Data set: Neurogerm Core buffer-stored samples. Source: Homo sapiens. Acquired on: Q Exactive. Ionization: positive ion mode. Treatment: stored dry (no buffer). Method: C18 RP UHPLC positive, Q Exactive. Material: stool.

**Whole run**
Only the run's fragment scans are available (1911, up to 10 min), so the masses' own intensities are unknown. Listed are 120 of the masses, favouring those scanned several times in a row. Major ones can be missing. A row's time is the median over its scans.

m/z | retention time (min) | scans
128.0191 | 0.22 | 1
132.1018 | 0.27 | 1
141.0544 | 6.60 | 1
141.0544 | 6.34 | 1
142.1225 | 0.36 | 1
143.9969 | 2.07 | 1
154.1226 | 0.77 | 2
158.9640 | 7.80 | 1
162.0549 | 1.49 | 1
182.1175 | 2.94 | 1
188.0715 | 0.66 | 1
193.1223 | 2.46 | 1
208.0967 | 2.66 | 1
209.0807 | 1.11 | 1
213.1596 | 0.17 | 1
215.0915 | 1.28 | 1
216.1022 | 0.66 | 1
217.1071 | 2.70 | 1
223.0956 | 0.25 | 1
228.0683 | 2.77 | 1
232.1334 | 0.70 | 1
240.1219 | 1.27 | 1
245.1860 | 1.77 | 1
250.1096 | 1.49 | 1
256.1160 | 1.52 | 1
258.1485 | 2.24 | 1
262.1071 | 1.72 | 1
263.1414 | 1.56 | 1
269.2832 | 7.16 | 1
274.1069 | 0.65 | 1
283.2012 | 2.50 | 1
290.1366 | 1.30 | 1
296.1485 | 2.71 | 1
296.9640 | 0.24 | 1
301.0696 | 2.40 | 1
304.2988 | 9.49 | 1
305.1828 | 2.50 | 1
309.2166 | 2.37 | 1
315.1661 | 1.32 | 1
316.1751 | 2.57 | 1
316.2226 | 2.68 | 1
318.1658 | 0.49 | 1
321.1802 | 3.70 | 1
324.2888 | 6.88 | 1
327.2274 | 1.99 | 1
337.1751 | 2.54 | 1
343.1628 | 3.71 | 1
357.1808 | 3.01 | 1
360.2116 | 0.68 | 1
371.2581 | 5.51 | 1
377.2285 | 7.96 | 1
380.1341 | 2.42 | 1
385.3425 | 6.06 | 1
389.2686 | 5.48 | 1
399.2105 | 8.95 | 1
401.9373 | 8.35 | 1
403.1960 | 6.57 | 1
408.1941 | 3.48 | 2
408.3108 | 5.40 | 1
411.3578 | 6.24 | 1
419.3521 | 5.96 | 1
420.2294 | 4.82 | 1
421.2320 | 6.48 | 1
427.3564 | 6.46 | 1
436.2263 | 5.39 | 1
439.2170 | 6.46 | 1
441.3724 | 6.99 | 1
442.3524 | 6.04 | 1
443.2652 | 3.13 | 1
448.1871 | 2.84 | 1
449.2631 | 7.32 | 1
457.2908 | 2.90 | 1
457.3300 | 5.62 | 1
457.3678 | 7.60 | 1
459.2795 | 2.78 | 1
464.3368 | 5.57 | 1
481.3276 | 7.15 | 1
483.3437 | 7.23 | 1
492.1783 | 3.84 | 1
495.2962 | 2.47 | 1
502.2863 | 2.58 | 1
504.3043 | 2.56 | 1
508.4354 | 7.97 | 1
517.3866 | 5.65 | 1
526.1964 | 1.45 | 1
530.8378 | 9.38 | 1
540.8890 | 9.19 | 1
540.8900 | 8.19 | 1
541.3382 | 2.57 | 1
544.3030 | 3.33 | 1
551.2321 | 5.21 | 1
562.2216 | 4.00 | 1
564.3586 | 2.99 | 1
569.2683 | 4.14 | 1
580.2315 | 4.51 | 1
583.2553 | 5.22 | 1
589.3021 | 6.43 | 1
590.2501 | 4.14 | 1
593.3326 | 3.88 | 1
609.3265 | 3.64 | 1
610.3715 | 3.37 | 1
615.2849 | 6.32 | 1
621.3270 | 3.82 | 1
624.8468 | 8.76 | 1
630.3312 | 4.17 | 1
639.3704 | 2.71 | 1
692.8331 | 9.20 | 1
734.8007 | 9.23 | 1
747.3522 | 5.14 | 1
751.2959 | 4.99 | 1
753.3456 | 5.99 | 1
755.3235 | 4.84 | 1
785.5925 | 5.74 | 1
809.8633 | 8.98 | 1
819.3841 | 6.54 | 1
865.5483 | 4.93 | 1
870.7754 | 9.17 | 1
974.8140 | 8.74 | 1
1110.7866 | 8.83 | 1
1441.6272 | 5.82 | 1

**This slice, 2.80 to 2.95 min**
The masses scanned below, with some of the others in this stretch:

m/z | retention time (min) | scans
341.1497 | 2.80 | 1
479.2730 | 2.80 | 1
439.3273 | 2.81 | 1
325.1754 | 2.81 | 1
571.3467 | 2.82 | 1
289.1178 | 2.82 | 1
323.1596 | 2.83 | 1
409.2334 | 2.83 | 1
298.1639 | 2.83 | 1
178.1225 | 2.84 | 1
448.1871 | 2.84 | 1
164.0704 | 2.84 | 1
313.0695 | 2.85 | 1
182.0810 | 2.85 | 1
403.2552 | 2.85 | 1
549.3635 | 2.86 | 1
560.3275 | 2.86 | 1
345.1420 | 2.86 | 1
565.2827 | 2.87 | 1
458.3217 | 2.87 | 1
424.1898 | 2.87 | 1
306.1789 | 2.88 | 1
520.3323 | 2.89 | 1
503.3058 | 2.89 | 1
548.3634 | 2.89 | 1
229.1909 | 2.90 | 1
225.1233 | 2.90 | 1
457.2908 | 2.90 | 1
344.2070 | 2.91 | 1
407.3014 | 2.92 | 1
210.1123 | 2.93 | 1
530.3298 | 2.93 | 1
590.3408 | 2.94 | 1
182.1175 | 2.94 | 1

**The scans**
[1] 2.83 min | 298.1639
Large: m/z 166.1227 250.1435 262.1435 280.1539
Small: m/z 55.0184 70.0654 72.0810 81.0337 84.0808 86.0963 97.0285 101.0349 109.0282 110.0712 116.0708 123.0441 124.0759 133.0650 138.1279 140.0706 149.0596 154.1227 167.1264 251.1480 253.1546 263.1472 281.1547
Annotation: Composition C15H24NO5+; not identified further. Confidence 0.95.
Assigned peaks:
- 280.1539 = C15H22NO4+
- 262.1435 = C15H20NO3+
- 250.1435 = C14H20NO3+
- 166.1227 = C10H16NO+
- 154.1227 = C9H16NO+
- 140.0706 = C7H10NO2+
- 123.0441 = C7H7O2+
- 116.0708 = C5H10NO2+
- 109.0282 = C6H5O2+
- 97.0285 = C5H5O2+
- 86.0963 = C5H12N+
- 84.0808 = C5H10N+
- 81.0337 = C5H5O+
- 70.0654 = C4H8N+

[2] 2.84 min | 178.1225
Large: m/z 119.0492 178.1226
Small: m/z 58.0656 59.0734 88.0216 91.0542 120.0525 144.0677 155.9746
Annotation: Composition C11H16NO+; not identified further. Confidence 1.00. Class: Benzene and substituted derivatives.
Assigned peaks:
- 178.1226 = C11H16NO+ (precursor)
- 119.0492 = C8H7O+
- 91.0542 = C7H7+
- 58.0656 = C3H8N+
Chance of each structure for C11H16NO [M]+:
- (3-formylphenyl)methyl-trimethylazanium, C[N+](C)(C)Cc1cccc(C=O)c1: 34%
- (2-formylphenyl)methyl-trimethylazanium, C[N+](C)(C)Cc1ccccc1C=O: 27%
- trimethyl(phenacyl)azanium, C[N+](C)(C)CC(=O)c1ccccc1: 16%
- (4-formylphenyl)methyl-trimethylazanium, C[N+](C)(C)Cc1ccc(C=O)cc1: 4%
- something else: 19%

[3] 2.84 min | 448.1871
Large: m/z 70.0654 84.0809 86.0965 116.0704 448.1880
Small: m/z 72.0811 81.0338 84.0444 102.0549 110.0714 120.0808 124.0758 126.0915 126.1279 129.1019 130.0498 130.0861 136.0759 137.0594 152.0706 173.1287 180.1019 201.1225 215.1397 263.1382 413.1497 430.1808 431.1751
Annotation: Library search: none. Candidate ion formulas, none certain: C25H26N3O5+, score 0.27. Low-mass fragments fit 173.1287 C8H17N2O2+, 152.0706 C8H10NO2+, 136.0759 C8H10NO+, 130.0498 C5H8NO3+, 126.1279 C8H16N+, 126.0915 C7H12NO+, 124.0758 C7H10NO+, 120.0808 C8H10N+, 116.0704 C5H10NO2+, 102.0549 C4H8NO2+, 86.0965 C5H12N+, 84.0809 C5H10N+, 84.0444 C4H6NO+, 81.0338 C5H5O+, 72.0811 C4H10N+, 70.0654 C4H8N+. Commonly read as 136.0759 (tyrosine immonium), 120.0808 (phenylalanine immonium), 86.0965 (leucine or isoleucine immonium), though other structures fit.

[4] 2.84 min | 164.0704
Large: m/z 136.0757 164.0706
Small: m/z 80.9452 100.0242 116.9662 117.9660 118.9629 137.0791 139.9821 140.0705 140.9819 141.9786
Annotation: Composition C9H10NO2+; not identified further. Another ion of the same compound would help confirm this. Confidence 0.97.
Assigned peaks:
- 164.0706 = C9H10NO2+ (precursor)
- 136.0757 = C8H10NO+

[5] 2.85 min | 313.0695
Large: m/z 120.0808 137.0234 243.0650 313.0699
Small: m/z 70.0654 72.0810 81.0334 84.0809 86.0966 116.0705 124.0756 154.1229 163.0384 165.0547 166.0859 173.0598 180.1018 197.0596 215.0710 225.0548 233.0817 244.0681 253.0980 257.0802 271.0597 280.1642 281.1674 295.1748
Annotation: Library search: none. Candidate ion formulas, none certain: C9H17N2O8S+, score 0.57; C12H14ClN4O4+, score 0.09. Assuming C9H17N2O8S+: peaks explained: 271.0597 C7H15N2O7S+, 257.0802 C7H17N2O6S+, 243.0650 C6H15N2O6S+, 225.0548 C6H13N2O5S+, 197.0596 C5H13N2O4S+, 166.0859 C9H12NO2+, 165.0547 C9H9O3+, 163.0384 C9H7O3+, 154.1229 C9H16NO+, 137.0234 C7H5O3+, 124.0756 C7H10NO+, 120.0808 C8H10N+, 116.0705 C5H10NO2+, 86.0966 C5H12N+, 84.0809 C5H10N+, 81.0334 C5H5O+, 72.0810 C4H10N+, 70.0654 C4H8N+. Neutral losses: C2H2O to 271.0597.

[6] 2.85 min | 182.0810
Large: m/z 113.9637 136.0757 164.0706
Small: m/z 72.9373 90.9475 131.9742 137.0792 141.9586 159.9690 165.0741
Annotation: Likely formula C9H11NO3 ([M+H]+, ion C9H12NO3+). Confidence 0.90.
Assigned peaks:
- 164.0706 = C9H10NO2+
- 136.0757 = C8H10NO+

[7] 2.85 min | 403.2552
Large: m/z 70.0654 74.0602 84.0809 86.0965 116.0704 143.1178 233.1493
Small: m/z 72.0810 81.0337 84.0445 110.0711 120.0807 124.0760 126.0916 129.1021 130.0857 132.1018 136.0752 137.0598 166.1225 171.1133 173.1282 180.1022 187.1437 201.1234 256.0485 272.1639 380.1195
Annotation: Likely formula C18H34N4O6 ([M+H]+, ion C18H35N4O6+). Confidence 0.83.
Assigned peaks:
- 272.1639 = C17H22NO2+
- 233.1493 = C10H21N2O4+
- 201.1234 = C9H17N2O3+
- 187.1437 = C9H19N2O2+
- 180.1022 = C10H14NO2+
- 173.1282 = C8H17N2O2+
- 171.1133 = C8H15N2O2+
- 166.1225 = C10H16NO+
- 143.1178 = C7H15N2O+
- 137.0598 = C8H9O2+
- 136.0752 = C8H10NO+
- 132.1018 = C6H14NO2+
- 130.0857 = C6H12NO2+
- 129.1021 = C6H13N2O+
- 126.0916 = C7H12NO+
- 124.0760 = C7H10NO+
- 120.0807 = C8H10N+
- 116.0704 = C5H10NO2+
- 110.0711 = C5H8N3+
- 86.0965 = C5H12N+
- 84.0809 = C5H10N+
- 84.0445 = C4H6NO+
- 81.0337 = C5H5O+
- 74.0602 = C3H8NO+
- 72.0810 = C4H10N+
- 70.0654 = C4H8N+

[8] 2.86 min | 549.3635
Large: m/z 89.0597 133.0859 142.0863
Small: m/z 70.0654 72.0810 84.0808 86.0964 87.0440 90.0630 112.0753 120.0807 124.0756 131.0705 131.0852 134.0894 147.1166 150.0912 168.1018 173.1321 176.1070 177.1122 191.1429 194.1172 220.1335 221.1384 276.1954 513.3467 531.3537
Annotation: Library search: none. Candidate ion formulas, none certain: C29H49N4O6+, score 0.59. If right, neutral C29H48N4O6, [M+H]+. Assuming C29H49N4O6+: fragment formulas: 531.3537 C29H47N4O5+, 276.1954 C17H26NO2+, 220.1335 C13H18NO2+, 194.1172 C11H16NO2+, 191.1429 C13H19O+, 176.1070 C11H14NO+, 173.1321 C13H17+, 168.1018 C9H14NO2+, 142.0863 C7H12NO2+, 131.0705 C6H11O3+, 124.0756 C7H10NO+, 112.0753 C6H10NO+, 87.0440 C4H7O2+, 86.0964 C5H12N+, 84.0808 C5H10N+, 72.0810 C4H10N+, 70.0654 C4H8N+.

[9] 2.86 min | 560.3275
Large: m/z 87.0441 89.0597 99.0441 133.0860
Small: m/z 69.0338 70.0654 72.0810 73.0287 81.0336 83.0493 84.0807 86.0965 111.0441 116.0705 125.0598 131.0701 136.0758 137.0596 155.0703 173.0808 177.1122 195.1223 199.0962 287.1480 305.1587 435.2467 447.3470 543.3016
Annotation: Likely formula C24H46O13 ([M+NH4]+, ion C24H50NO13+). Confidence 0.98.
Assigned peaks:
- 543.3016 = C24H47O13+
- 199.0962 = C10H15O4+
- 195.1223 = C8H19O5+
- 177.1122 = C8H17O4+
- 173.0808 = C8H13O4+
- 155.0703 = C8H11O3+
- 133.0860 = C6H13O3+
- 131.0701 = C6H11O3+
- 125.0598 = C7H9O2+
- 111.0441 = C6H7O2+
- 99.0441 = C5H7O2+
- 89.0597 = C4H9O2+
- 87.0441 = C4H7O2+
- 83.0493 = C5H7O+
- 81.0336 = C5H5O+
- 73.0287 = C3H5O2+
- 69.0338 = C4H5O+

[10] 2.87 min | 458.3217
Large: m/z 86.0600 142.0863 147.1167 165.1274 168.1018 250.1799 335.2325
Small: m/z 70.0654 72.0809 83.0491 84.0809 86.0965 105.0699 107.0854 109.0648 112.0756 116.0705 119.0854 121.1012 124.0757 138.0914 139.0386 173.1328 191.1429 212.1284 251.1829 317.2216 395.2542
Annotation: Tentative composition C23H44N3O6+. Confidence 0.53.
Assigned peaks:
- 395.2542 = C21H35N2O5+
- 250.1799 = C15H24NO2+
- 212.1284 = C11H18NO3+
- 191.1429 = C13H19O+
- 173.1328 = C13H17+
- 168.1018 = C9H14NO2+
- 165.1274 = C11H17O+
- 147.1167 = C11H15+
- 142.0863 = C7H12NO2+
- 139.0386 = C7H7O3+
- 138.0914 = C8H12NO+
- 124.0757 = C7H10NO+
- 121.1012 = C9H13+
- 119.0854 = C9H11+
- 116.0705 = C5H10NO2+
- 112.0756 = C6H10NO+
- 109.0648 = C7H9O+
- 107.0854 = C8H11+
- 105.0699 = C8H9+
- 86.0965 = C5H12N+
- 86.0600 = C4H8NO+
- 84.0809 = C5H10N+
- 83.0491 = C5H7O+
- 72.0809 = C4H10N+
- 70.0654 = C4H8N+

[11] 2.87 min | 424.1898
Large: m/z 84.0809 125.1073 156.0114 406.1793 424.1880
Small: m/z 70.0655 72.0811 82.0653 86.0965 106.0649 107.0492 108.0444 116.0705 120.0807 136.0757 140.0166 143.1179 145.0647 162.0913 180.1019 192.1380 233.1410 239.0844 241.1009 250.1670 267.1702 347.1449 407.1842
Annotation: Likely formula C20H29N3O5S ([M+H]+, ion C20H30N3O5S+). Confidence 0.80. Class: Benzene and substituted derivatives.
Assigned peaks:
- 424.1880 = C20H30N3O5S+ (precursor)
- 406.1793 = C20H28N3O4S+
- 267.1702 = C14H23N2O3+
- 250.1670 = C14H22N2O2+•
- 239.0844 = C11H15N2O2S+
- 233.1410 = C14H19NO2+•
- 192.1380 = C12H18NO+
- 180.1019 = C10H14NO2+
- 162.0913 = C10H12NO+
- 156.0114 = C6H6NO2S+
- 145.0647 = C10H9O+
- 143.1179 = C7H15N2O+
- 140.0166 = C6H6NOS+
- 136.0757 = C8H10NO+
- 125.1073 = C7H13N2+
- 120.0807 = C8H10N+
- 116.0705 = C5H10NO2+
- 108.0444 = C6H6NO+
- 107.0492 = C7H7O+
- 106.0649 = C7H8N+
- 86.0965 = C5H12N+
- 84.0809 = C5H10N+
- 82.0653 = C5H8N+
- 72.0811 = C4H10N+
- 70.0655 = C4H8N+
Chance of each structure for C20H29N3O5S [M+H]+:
- CC(C)(O)CN(CC(O)C(N)Cc1ccccc1O)S(=O)(=O)c1ccc(N)cc1 (in silico): 11%
- something else: 89%

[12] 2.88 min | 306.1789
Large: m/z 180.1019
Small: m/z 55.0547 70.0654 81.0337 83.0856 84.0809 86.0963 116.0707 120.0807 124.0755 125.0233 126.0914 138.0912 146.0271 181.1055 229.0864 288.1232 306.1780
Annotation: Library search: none. Candidate ion formulas, none certain: C14H25N3NaO3+, score 0.09. Low-mass fragments fit 126.0914 C7H12NO+, 125.0233 C6H5O3+.

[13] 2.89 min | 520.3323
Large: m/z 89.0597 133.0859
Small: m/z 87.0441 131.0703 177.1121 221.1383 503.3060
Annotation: Neutral formula C22H46O12 ([M+NH4]+); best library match undecaethylene glycol, SMILES OCCOCCOCCOCCOCCOCCOCCOCCOCCOCCOCCO. Class: Organooxygen compounds.
Assigned peaks:
- 503.3060 = C22H47O12+
- 221.1383 = C10H21O5+
- 177.1121 = C8H17O4+
- 133.0859 = C6H13O3+
- 131.0703 = C6H11O3+
- 89.0597 = C4H9O2+
- 87.0441 = C4H7O2+

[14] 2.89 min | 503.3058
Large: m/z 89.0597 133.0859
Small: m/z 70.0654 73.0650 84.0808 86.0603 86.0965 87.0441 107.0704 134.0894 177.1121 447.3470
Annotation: Comes out with scan 13, and the two masses fit one molecule, C22H46O12, as [M+NH4]+ there and [M+H]+ here. Putatively undecaethylene glycol (C22H46O12, [M+H]+): OCCOCCOCCOCCOCCOCCOCCOCCOCCOCCOCCO.
Assigned peaks:
- 177.1121 = C8H17O4+
- 133.0859 = C6H13O3+
- 107.0704 = C4H11O3+
- 89.0597 = C4H9O2+
- 87.0441 = C4H7O2+

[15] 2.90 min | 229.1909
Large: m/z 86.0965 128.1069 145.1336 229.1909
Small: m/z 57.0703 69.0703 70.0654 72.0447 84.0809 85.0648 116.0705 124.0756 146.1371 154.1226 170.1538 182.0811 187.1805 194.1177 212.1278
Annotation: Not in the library, but it fragments like a known compound (CCC(=O)NCCCCCNC(C)=O) offset by +28.0313 = +C2H4. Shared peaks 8, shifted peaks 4. So [M+H]+ of C12H24N2O2. Treat the relationship as a lead only.
Assigned peaks:
- 229.1909 = C12H25N2O2+ (precursor)
- 187.1805 = C10H23N2O+
- 170.1538 = C10H20NO+
- 145.1336 = C7H17N2O+
- 128.1069 = C7H14NO+
- 124.0756 = C7H10NO+
- 116.0705 = C5H10NO2+
- 86.0965 = C5H12N+
- 85.0648 = C5H9O+
- 84.0809 = C5H10N+
- 72.0447 = C3H6NO+
- 70.0654 = C4H8N+
- 69.0703 = C5H9+

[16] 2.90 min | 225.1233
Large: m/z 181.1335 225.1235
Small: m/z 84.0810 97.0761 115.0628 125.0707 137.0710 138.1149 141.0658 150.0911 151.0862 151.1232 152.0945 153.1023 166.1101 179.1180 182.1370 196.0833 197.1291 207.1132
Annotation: Likely formula C11H16N2O3 ([M+H]+, ion C11H17N2O3+). Confidence 0.96.
Assigned peaks:
- 225.1235 = C11H17N2O3+ (precursor)
- 207.1132 = C11H15N2O2+
- 181.1335 = C10H17N2O+
- 179.1180 = C10H15N2O+
- 153.1023 = C8H13N2O+
- 152.0945 = C8H12N2O+•
- 137.0710 = C7H9N2O+
- 97.0761 = C5H9N2+

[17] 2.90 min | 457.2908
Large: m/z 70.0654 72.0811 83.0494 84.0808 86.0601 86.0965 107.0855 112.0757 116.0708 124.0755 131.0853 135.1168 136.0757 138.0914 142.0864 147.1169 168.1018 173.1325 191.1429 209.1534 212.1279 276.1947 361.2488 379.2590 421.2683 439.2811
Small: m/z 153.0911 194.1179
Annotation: Likely formula C23H40N2O7 ([M+H]+, ion C23H41N2O7+). Confidence 0.72.
Assigned peaks:
- 439.2811 = C23H39N2O6+
- 421.2683 = C23H37N2O5+
- 379.2590 = C21H35N2O4+
- 361.2488 = C21H33N2O3+
- 276.1947 = C17H26NO2+
- 212.1279 = C11H18NO3+
- 209.1534 = C13H21O2+
- 194.1179 = C11H16NO2+
- 191.1429 = C13H19O+
- 173.1325 = C13H17+
- 168.1018 = C9H14NO2+
- 153.0911 = C9H13O2+
- 147.1169 = C11H15+
- 142.0864 = C7H12NO2+
- 138.0914 = C8H12NO+
- 136.0757 = C8H10NO+
- 135.1168 = C10H15+
- 131.0853 = C10H11+
- 124.0755 = C7H10NO+
- 116.0708 = C5H10NO2+
- 112.0757 = C6H10NO+
- 107.0855 = C8H11+
- 86.0965 = C5H12N+
- 86.0601 = C4H8NO+
- 84.0808 = C5H10N+
- 83.0494 = C5H7O+
- 72.0811 = C4H10N+
- 70.0654 = C4H8N+

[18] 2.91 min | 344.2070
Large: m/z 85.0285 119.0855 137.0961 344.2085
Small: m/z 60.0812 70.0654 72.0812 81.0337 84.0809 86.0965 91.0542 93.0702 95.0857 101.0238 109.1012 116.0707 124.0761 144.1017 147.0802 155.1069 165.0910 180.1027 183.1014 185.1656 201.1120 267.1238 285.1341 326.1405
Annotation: Fragments are those of a acylcarnitine. Mass fits CAR 10:2;O2, C17H29NO6, as [M+H]+. The places of the oxygens and of any double bond are not determined.
Assigned peaks:
- 344.2085 = C17H30NO6+ (precursor)
- 285.1341 = C14H21O6+
- 267.1238 = C14H19O5+
- 201.1120 = C10H17O4+
- 183.1014 = C10H15O3+
- 165.0910 = C10H13O2+
- 155.1069 = C9H15O2+
- 147.0802 = C10H11O+
- 144.1017 = C7H14NO2+
- 137.0961 = C9H13O+
- 124.0761 = C7H10NO+
- 119.0855 = C9H11+
- 116.0707 = C5H10NO2+
- 109.1012 = C8H13+
- 101.0238 = C4H5O3+
- 95.0857 = C7H11+
- 93.0702 = C7H9+
- 91.0542 = C7H7+
- 86.0965 = C5H12N+
- 85.0285 = C4H5O2+
- 84.0809 = C5H10N+
- 81.0337 = C5H5O+
- 72.0812 = C4H10N+
- 70.0654 = C4H8N+
- 60.0812 = C3H10N+

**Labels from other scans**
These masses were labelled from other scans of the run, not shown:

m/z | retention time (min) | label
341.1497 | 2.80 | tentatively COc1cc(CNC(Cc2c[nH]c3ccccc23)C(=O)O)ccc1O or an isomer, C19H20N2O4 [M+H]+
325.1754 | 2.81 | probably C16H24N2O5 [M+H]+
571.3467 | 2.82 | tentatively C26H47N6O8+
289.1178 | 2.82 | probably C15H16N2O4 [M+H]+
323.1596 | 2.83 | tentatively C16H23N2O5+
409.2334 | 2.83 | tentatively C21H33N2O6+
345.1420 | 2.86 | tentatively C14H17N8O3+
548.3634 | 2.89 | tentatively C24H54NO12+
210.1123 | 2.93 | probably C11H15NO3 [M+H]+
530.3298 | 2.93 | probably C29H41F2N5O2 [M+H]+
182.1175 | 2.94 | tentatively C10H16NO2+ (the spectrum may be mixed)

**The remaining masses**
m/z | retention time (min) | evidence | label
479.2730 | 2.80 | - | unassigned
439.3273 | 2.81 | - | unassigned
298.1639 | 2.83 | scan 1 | C15H24NO5+
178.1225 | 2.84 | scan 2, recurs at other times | C11H16NO+ (perhaps background, or a peak's tail)
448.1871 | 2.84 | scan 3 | unassigned
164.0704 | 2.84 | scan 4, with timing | probably [M+H-H2O]+ of the molecule that gives 182.0810 (C9H11NO3)
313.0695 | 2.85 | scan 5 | unassigned
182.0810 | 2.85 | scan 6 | probably C9H11NO3 [M+H]+
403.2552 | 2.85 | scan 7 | probably C18H34N4O6 [M+H]+
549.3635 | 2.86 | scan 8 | unassigned
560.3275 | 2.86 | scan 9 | probably C24H46O13 [M+NH4]+, in a PEG-type series, so probably a contaminant
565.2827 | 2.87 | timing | probably [M+Na]+ of the molecule that gives 560.3275 (C24H46O13), in a PEG-type series, so probably a contaminant
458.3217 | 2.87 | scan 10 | tentatively C23H44N3O6+
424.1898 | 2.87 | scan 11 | probably C20H29N3O5S [M+H]+
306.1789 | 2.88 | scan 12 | unassigned
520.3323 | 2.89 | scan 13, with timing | probably [M+NH4]+ of the molecule that gives 503.3058 (putatively undecaethylene glycol), usually a lab contaminant
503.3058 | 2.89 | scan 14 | putatively undecaethylene glycol, C22H46O12 [M+H]+, usually a lab contaminant
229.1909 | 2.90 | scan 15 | probably C12H24N2O2 [M+H]+
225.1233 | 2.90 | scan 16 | probably C11H16N2O3 [M+H]+
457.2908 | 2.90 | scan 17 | probably C23H40N2O7 [M+H]+
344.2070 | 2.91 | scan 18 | CAR 10:2;O2, C17H29NO6 [M+H]+
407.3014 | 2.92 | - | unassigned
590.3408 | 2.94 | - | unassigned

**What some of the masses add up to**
- At 2.85 min, 2 masses probably come from one molecule, C9H11NO3: 182.0810 [M+H]+ and 164.0704 [M+H-H2O]+.
- At 2.86 min, 2 masses probably come from one molecule, C24H46O13, in a PEG-type series, so probably a contaminant: 560.3275 [M+NH4]+ and 565.2827 [M+Na]+.
- At 2.89 min, 2 masses probably come from one molecule, putatively undecaethylene glycol (C22H46O12), usually a lab contaminant: 503.3058 [M+H]+ and 520.3323 [M+NH4]+.